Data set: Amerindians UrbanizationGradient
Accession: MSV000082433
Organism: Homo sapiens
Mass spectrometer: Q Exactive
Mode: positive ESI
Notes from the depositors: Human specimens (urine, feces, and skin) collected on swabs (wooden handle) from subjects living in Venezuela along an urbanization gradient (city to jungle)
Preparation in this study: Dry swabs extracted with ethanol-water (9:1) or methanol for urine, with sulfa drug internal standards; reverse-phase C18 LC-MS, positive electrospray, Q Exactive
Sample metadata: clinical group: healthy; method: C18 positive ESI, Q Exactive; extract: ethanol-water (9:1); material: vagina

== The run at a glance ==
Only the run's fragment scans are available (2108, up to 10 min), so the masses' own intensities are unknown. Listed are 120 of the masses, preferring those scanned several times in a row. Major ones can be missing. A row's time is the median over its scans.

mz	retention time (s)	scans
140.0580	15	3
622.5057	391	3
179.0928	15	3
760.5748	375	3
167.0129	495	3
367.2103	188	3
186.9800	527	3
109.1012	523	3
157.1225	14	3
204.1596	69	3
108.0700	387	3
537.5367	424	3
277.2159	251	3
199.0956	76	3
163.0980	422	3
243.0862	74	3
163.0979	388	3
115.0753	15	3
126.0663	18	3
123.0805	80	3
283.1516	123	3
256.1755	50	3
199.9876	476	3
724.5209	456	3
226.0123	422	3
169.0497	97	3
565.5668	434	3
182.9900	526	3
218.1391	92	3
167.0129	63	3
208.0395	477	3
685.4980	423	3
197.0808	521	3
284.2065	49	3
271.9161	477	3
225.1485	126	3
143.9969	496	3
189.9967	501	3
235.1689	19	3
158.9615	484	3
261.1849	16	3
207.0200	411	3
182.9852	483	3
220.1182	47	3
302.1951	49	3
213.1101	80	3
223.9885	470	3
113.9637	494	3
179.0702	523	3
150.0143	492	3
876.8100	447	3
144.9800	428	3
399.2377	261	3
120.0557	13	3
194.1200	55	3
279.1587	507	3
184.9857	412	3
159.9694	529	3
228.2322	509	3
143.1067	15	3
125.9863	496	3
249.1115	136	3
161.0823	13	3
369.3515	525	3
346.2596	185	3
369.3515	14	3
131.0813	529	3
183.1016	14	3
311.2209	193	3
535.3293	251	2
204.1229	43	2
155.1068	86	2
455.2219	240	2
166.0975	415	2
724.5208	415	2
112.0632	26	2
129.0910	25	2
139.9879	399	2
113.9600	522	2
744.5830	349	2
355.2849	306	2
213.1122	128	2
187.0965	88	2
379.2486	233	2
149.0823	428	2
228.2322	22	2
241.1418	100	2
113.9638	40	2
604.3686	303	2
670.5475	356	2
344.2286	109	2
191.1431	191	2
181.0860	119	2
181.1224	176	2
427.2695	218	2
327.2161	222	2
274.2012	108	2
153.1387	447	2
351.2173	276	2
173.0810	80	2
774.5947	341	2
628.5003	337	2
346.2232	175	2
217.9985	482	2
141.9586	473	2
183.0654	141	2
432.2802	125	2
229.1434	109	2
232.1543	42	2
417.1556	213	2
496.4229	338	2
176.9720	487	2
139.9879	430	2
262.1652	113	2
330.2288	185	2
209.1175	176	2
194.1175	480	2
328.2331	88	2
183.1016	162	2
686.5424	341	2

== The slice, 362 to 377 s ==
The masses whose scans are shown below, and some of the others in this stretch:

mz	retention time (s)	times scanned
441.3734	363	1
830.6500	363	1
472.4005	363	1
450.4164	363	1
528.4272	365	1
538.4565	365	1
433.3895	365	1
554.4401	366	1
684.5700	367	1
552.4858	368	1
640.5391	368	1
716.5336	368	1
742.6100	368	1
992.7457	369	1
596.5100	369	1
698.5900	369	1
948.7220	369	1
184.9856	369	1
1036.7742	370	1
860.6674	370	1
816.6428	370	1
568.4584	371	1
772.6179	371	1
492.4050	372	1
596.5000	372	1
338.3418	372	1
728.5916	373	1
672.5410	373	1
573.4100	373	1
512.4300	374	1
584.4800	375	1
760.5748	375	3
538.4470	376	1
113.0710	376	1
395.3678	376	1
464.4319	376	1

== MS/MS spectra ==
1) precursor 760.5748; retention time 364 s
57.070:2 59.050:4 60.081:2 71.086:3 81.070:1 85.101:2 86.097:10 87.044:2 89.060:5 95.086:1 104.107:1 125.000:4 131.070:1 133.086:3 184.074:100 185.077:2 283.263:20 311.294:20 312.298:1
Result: Small ions: 89.060 C4H9O2+, 86.097 C5H12N+.

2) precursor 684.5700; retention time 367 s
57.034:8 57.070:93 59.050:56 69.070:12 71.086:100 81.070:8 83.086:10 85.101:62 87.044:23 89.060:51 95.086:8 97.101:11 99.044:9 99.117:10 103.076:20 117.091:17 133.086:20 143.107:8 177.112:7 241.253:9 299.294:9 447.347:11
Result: Small ions: 143.107 C8H15O2+, 117.091 C6H13O2+, 103.076 C5H11O2+, 99.117 C7H15+, 99.044 C5H7O2+, 97.101 C7H13+, 95.086 C7H11+, 89.060 C4H9O2+, 87.044 C4H7O2+, 85.101 C6H13+, 83.086 C6H11+, 81.070 C6H9+, 71.086 C5H11+, 69.070 C5H9+, 59.050 C3H7O+, 57.070 C4H9+, 57.034 C3H5O+. Commonly read as 89.060 (polyethylene glycol unit), though other structures fit.

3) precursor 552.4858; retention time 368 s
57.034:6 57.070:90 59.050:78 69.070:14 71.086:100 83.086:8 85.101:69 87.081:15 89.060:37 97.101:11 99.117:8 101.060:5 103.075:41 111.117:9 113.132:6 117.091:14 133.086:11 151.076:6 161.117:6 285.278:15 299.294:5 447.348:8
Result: Likely formula C30H62O7 ([M+NH4]+, ion C30H66NO7+). (p = 0.81).
Fragment ions:
  57.034 = C3H5O+
  57.070 = C4H9+
  59.050 = C3H7O+
  69.070 = C5H9+
  71.086 = C5H11+
  83.086 = C6H11+
  85.101 = C6H13+
  87.081 = C5H11O+
  97.101 = C7H13+
  99.117 = C7H15+
  101.060 = C5H9O2+
  103.075 = C5H11O2+
  111.117 = C8H15+
  113.132 = C8H17+
  117.091 = C6H13O2+
  151.076 = C9H11O2+
  161.117 = C8H17O3+
  285.278 = C18H37O2+
  299.294 = C19H39O2+
Chance of each structure for C30H62O7 [M+NH4]+:
  CCCCCCCCCCCCOCC(C)OCC(C)OCC(C)OCC(C)OCC(C)OCC(C)O (38%)
  CCCCCCCCCCCCCCCOCC(C)OCC(C)OCC(C)OCCOCCOCCO (5%)
  not listed (57%)

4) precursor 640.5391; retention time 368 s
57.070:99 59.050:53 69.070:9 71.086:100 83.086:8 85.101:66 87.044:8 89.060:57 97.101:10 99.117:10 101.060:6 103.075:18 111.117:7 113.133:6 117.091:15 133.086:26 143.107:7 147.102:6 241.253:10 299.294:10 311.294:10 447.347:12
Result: Tentatively CCCCCCCCCCCCCCCCCCOCCOCCOCCOCCOCCOCCOCCOCCO or a related isomer (C34H70O9, [M+NH4]+). (p = 0.58).
Fragment ions:
  57.070 = C4H9+
  59.050 = C3H7O+
  69.070 = C5H9+
  71.086 = C5H11+
  83.086 = C6H11+
  85.101 = C6H13+
  87.044 = C4H7O2+
  97.101 = C7H13+
  99.117 = C7H15+
  101.060 = C5H9O2+
  103.075 = C5H11O2+
  111.117 = C8H15+
  113.133 = C8H17+
  117.091 = C6H13O2+
  143.107 = C8H15O2+
  147.102 = C7H15O3+
  241.253 = C16H33O+
  299.294 = C19H39O2+
  311.294 = C20H39O2+

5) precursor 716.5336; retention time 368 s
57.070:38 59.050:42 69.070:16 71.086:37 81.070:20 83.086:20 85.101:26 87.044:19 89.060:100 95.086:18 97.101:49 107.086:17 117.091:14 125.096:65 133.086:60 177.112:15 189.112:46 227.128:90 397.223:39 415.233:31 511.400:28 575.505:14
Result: Tentative composition C39H74NO10+.
Fragment ions:
  57.070 = C4H9+
  59.050 = C3H7O+
  69.070 = C5H9+
  71.086 = C5H11+
  81.070 = C6H9+
  83.086 = C6H11+
  85.101 = C6H13+
  87.044 = C4H7O2+
  95.086 = C7H11+
  97.101 = C7H13+
  107.086 = C8H11+
  117.091 = C6H13O2+
  189.112 = C9H17O4+
  227.128 = C12H19O4+
  415.233 = C21H35O8+
  511.400 = C30H55O6+
  575.505 = C37H67O4+

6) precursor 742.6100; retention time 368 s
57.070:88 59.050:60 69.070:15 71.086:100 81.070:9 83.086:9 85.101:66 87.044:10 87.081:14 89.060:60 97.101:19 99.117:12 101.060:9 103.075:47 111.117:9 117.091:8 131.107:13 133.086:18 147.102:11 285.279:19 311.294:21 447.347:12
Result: Small ions: 147.102 C7H15O3+, 131.107 C7H15O2+, 117.091 C6H13O2+, 111.117 C8H15+, 103.075 C5H11O2+, 101.060 C5H9O2+, 99.117 C7H15+, 97.101 C7H13+, 89.060 C4H9O2+, 87.081 C5H11O+, 87.044 C4H7O2+, 85.101 C6H13+, 83.086 C6H11+, 81.070 C6H9+, 71.086 C5H11+, 69.070 C5H9+, 59.050 C3H7O+, 57.070 C4H9+. Commonly read as 89.060 (polyethylene glycol unit), though other structures fit.

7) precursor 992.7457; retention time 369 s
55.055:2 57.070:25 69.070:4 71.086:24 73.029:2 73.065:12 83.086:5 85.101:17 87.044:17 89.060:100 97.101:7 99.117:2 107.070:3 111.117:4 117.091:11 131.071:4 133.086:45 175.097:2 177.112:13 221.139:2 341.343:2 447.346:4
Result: Tentatively CCCCCCCCCCCCCCCCCCOCCOCCOCCOCCOCCOCCOCCOCCOCCOCCOCCOCCOCCOCCOCCOCCO or a related isomer (C50H102O17, [M+NH4]+). (p = 0.52).
Fragment ions:
  57.070 = C4H9+
  71.086 = C5H11+
  73.065 = C4H9O+
  83.086 = C6H11+
  85.101 = C6H13+
  87.044 = C4H7O2+
  89.060 = C4H9O2+
  97.101 = C7H13+
  111.117 = C8H15+
  117.091 = C6H13O2+
  177.112 = C8H17O4+
  447.346 = C28H47O4+
Chance of each structure for C50H102O17 [M+NH4]+:
  CCCCCCCCCCCCCCCCCCOCCOCCOCCOCCOCCOCCOCCOCCOCCOCCOCCOCCOCCOCCOCCOCCO (40%)
  CC(C)CCCCCCCCCCCCCCCOCCOCCOCCOCCOCCOCCOCCOCCOCCOCCOCCOCCOCCOCCOCCOCCO (7%)
  not listed (53%)

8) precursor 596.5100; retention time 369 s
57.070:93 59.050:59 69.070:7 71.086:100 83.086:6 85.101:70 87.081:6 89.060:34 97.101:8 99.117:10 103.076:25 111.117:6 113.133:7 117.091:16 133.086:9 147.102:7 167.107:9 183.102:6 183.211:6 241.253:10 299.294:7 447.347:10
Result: Tentatively CCCCCCCCCCCCCOCC(C)OCC(C)OCC(C)OCC(C)OCC(C)OCCOCCO or a related isomer (C32H66O8, [M+NH4]+). (p = 0.51). Likely class: Organooxygen compounds.
Fragment ions:
  57.070 = C4H9+
  59.050 = C3H7O+
  69.070 = C5H9+
  71.086 = C5H11+
  83.086 = C6H11+
  85.101 = C6H13+
  87.081 = C5H11O+
  97.101 = C7H13+
  99.117 = C7H15+
  103.076 = C5H11O2+
  111.117 = C8H15+
  113.133 = C8H17+
  117.091 = C6H13O2+
  147.102 = C7H15O3+
  167.107 = C10H15O2+
  183.102 = C10H15O3+
  183.211 = C13H27+
  241.253 = C16H33O+
  299.294 = C19H39O2+
Chance of each structure for C32H66O8 [M+NH4]+:
  CCCCCCCCCCCCCOCC(C)OCC(C)OCC(C)OCC(C)OCC(C)OCCOCCO (25%)
  CCCCCCCCCCCCCCOCC(C)OCC(C)OCC(C)OCC(C)OCCOCCOCCO (3%)
  not listed (72%)

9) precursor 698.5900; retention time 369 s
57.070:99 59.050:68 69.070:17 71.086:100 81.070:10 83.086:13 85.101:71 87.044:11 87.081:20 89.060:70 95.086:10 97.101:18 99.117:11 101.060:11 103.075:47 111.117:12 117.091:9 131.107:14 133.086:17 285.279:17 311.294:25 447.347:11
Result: Small ions: 131.107 C7H15O2+, 117.091 C6H13O2+, 111.117 C8H15+, 103.075 C5H11O2+, 101.060 C5H9O2+, 99.117 C7H15+, 97.101 C7H13+, 95.086 C7H11+, 89.060 C4H9O2+, 87.081 C5H11O+, 87.044 C4H7O2+, 85.101 C6H13+, 83.086 C6H11+, 81.070 C6H9+, 71.086 C5H11+, 69.070 C5H9+, 59.050 C3H7O+, 57.070 C4H9+. Commonly read as 89.060 (polyethylene glycol unit), though other structures fit.

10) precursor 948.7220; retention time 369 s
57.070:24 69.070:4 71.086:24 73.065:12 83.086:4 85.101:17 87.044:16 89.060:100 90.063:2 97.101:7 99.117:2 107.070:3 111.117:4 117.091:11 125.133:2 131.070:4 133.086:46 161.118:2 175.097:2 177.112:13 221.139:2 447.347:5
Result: Likely formula C48H98O16 ([M+NH4]+, ion C48H102NO16+). (p = 0.87).
Fragment ions:
  57.070 = C4H9+
  71.086 = C5H11+
  73.065 = C4H9O+
  83.086 = C6H11+
  85.101 = C6H13+
  87.044 = C4H7O2+
  89.060 = C4H9O2+
  97.101 = C7H13+
  117.091 = C6H13O2+
  131.070 = C6H11O3+
  177.112 = C8H17O4+
  447.347 = C28H47O4+
Chance of each structure for C48H98O16 [M+NH4]+:
  CCCCCCCCCCCCCCCCCCOCCOCCOCCOCCOCCOCCOCCOCCOCCOCCOCCOCCOCCOCCOCCO (48%)
  not listed (52%)

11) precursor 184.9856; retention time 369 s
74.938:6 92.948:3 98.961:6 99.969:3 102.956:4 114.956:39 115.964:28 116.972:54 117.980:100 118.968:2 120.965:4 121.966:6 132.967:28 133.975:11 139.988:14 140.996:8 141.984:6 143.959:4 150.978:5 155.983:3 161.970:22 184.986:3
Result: Likely inorganic or metal-containing ion. (p = 0.80)

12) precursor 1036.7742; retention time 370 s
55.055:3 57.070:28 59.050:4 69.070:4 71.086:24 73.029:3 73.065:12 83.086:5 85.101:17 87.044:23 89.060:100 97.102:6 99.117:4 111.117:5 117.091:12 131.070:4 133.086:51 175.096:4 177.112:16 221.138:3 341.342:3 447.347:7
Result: Likely formula C52H106O18 ([M+NH4]+, ion C52H110NO18+). (p = 0.82).
Fragment ions:
  57.070 = C4H9+
  59.050 = C3H7O+
  71.086 = C5H11+
  73.065 = C4H9O+
  83.086 = C6H11+
  85.101 = C6H13+
  87.044 = C4H7O2+
  89.060 = C4H9O2+
  97.102 = C7H13+
  111.117 = C8H15+
  117.091 = C6H13O2+
  131.070 = C6H11O3+
  177.112 = C8H17O4+
  447.347 = C28H47O4+
Chance of each structure for C52H106O18 [M+NH4]+:
  CCCCCCCCCCCCCCCCCCOCCOCCOCCOCCOCCOCCOCCOCCOCCOCCOCCOCCOCCOCCOCCOCCOCCO (48%)
  not listed (52%)

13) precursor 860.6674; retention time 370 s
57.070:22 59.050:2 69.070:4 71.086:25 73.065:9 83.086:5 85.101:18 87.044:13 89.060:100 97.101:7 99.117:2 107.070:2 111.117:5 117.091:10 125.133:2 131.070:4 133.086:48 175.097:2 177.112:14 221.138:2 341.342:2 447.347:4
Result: Tentatively CCCCCCCCCCCCCCCCCCOCCOCCOCCOCCOCCOCCOCCOCCOCCOCCOCCOCCOCCO or a related isomer (C44H90O14, [M+NH4]+). (p = 0.58).
Fragment ions:
  57.070 = C4H9+
  69.070 = C5H9+
  71.086 = C5H11+
  73.065 = C4H9O+
  83.086 = C6H11+
  85.101 = C6H13+
  87.044 = C4H7O2+
  89.060 = C4H9O2+
  97.101 = C7H13+
  111.117 = C8H15+
  117.091 = C6H13O2+
  177.112 = C8H17O4+
  447.347 = C28H47O4+

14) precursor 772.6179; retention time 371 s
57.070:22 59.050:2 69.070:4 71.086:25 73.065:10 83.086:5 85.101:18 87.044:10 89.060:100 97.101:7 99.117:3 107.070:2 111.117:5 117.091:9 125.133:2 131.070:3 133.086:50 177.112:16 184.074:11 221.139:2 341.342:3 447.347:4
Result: Tentatively CCCCCCCCCCCCCCCCCCOCCOCCOCCOCCOCCOCCOCCOCCOCCOCCOCCO or a related isomer (C40H82O12, [M+NH4]+). (p = 0.58).
Fragment ions:
  57.070 = C4H9+
  69.070 = C5H9+
  71.086 = C5H11+
  73.065 = C4H9O+
  83.086 = C6H11+
  85.101 = C6H13+
  87.044 = C4H7O2+
  89.060 = C4H9O2+
  97.101 = C7H13+
  111.117 = C8H15+
  117.091 = C6H13O2+
  177.112 = C8H17O4+

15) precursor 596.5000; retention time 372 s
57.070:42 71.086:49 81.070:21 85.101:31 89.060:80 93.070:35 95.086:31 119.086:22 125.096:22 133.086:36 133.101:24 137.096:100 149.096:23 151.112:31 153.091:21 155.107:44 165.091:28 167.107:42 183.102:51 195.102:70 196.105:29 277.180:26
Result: Small ions: 155.107 C9H15O2+, 151.112 C10H15O+, 149.096 C10H13O+, 137.096 C9H13O+, 119.086 C9H11+, 95.086 C7H11+, 93.070 C7H9+, 89.060 C4H9O2+, 85.101 C6H13+, 81.070 C6H9+, 71.086 C5H11+, 57.070 C4H9+. Commonly read as 89.060 (polyethylene glycol unit), though other structures fit.

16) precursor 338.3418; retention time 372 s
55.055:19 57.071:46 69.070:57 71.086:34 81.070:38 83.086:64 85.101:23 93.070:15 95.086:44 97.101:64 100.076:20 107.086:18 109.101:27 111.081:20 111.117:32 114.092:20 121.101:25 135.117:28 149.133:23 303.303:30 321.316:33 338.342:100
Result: Likely formula C22H43NO ([M+H]+, ion C22H44NO+). (p = 0.95).
Fragment ions:
  55.055 = C4H7+
  57.071 = C4H9+
  69.070 = C5H9+
  71.086 = C5H11+
  81.070 = C6H9+
  83.086 = C6H11+
  85.101 = C6H13+
  93.070 = C7H9+
  95.086 = C7H11+
  97.101 = C7H13+
  100.076 = C5H10NO+
  107.086 = C8H11+
  109.101 = C8H13+
  111.081 = C7H11O+
  111.117 = C8H15+
  114.092 = C6H12NO+
  135.117 = C10H15+
  149.133 = C11H17+
  321.316 = C22H41O+
  338.342 = C22H44NO+ (precursor)

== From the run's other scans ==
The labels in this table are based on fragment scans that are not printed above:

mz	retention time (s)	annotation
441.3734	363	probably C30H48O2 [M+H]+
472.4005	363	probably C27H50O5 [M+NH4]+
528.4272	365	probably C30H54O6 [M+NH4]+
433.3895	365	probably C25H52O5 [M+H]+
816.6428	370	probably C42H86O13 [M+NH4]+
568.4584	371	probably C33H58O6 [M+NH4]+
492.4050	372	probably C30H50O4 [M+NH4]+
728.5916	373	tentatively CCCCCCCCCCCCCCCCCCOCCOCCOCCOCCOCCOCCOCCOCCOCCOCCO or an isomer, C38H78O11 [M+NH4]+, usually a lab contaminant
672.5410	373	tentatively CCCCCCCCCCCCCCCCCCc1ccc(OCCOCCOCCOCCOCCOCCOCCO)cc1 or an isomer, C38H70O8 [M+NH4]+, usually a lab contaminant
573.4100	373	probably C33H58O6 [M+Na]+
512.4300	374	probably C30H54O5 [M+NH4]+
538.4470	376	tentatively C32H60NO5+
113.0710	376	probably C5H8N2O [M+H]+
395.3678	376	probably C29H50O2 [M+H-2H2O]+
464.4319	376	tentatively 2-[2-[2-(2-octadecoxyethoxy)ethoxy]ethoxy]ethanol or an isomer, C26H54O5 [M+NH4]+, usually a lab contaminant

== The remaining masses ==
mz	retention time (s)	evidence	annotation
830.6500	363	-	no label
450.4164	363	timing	probably [M+NH4]+ of the molecule that gives 433.3895 (C25H52O5)
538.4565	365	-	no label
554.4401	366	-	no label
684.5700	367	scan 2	no label
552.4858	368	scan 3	probably C30H62O7 [M+NH4]+
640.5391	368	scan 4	tentatively CCCCCCCCCCCCCCCCCCOCCOCCOCCOCCOCCOCCOCCOCCO or an isomer, C34H70O9 [M+NH4]+, usually a lab contaminant
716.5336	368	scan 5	tentatively C39H74NO10+
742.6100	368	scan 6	no label
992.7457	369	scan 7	tentatively CCCCCCCCCCCCCCCCCCOCCOCCOCCOCCOCCOCCOCCOCCOCCOCCOCCOCCOCCOCCOCCOCCO or an isomer, C50H102O17 [M+NH4]+, usually a lab contaminant
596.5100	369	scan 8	tentatively CCCCCCCCCCCCCOCC(C)OCC(C)OCC(C)OCC(C)OCC(C)OCCOCCO or an isomer, C32H66O8 [M+NH4]+, usually a lab contaminant
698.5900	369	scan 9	no label
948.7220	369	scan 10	probably C48H98O16 [M+NH4]+
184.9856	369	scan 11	probably an inorganic or metal-containing ion
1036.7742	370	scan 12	probably C52H106O18 [M+NH4]+
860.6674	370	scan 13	tentatively CCCCCCCCCCCCCCCCCCOCCOCCOCCOCCOCCOCCOCCOCCOCCOCCOCCOCCOCCO or an isomer, C44H90O14 [M+NH4]+, usually a lab contaminant
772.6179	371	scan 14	tentatively CCCCCCCCCCCCCCCCCCOCCOCCOCCOCCOCCOCCOCCOCCOCCOCCOCCO or an isomer, C40H82O12 [M+NH4]+, usually a lab contaminant
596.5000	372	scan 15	no label
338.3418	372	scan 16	probably C22H43NO [M+H]+
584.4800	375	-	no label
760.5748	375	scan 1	no label

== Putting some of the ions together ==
- At 365 s, 2 masses probably come from one molecule, C25H52O5: 433.3895 [M+H]+ and 450.4164 [M+NH4]+.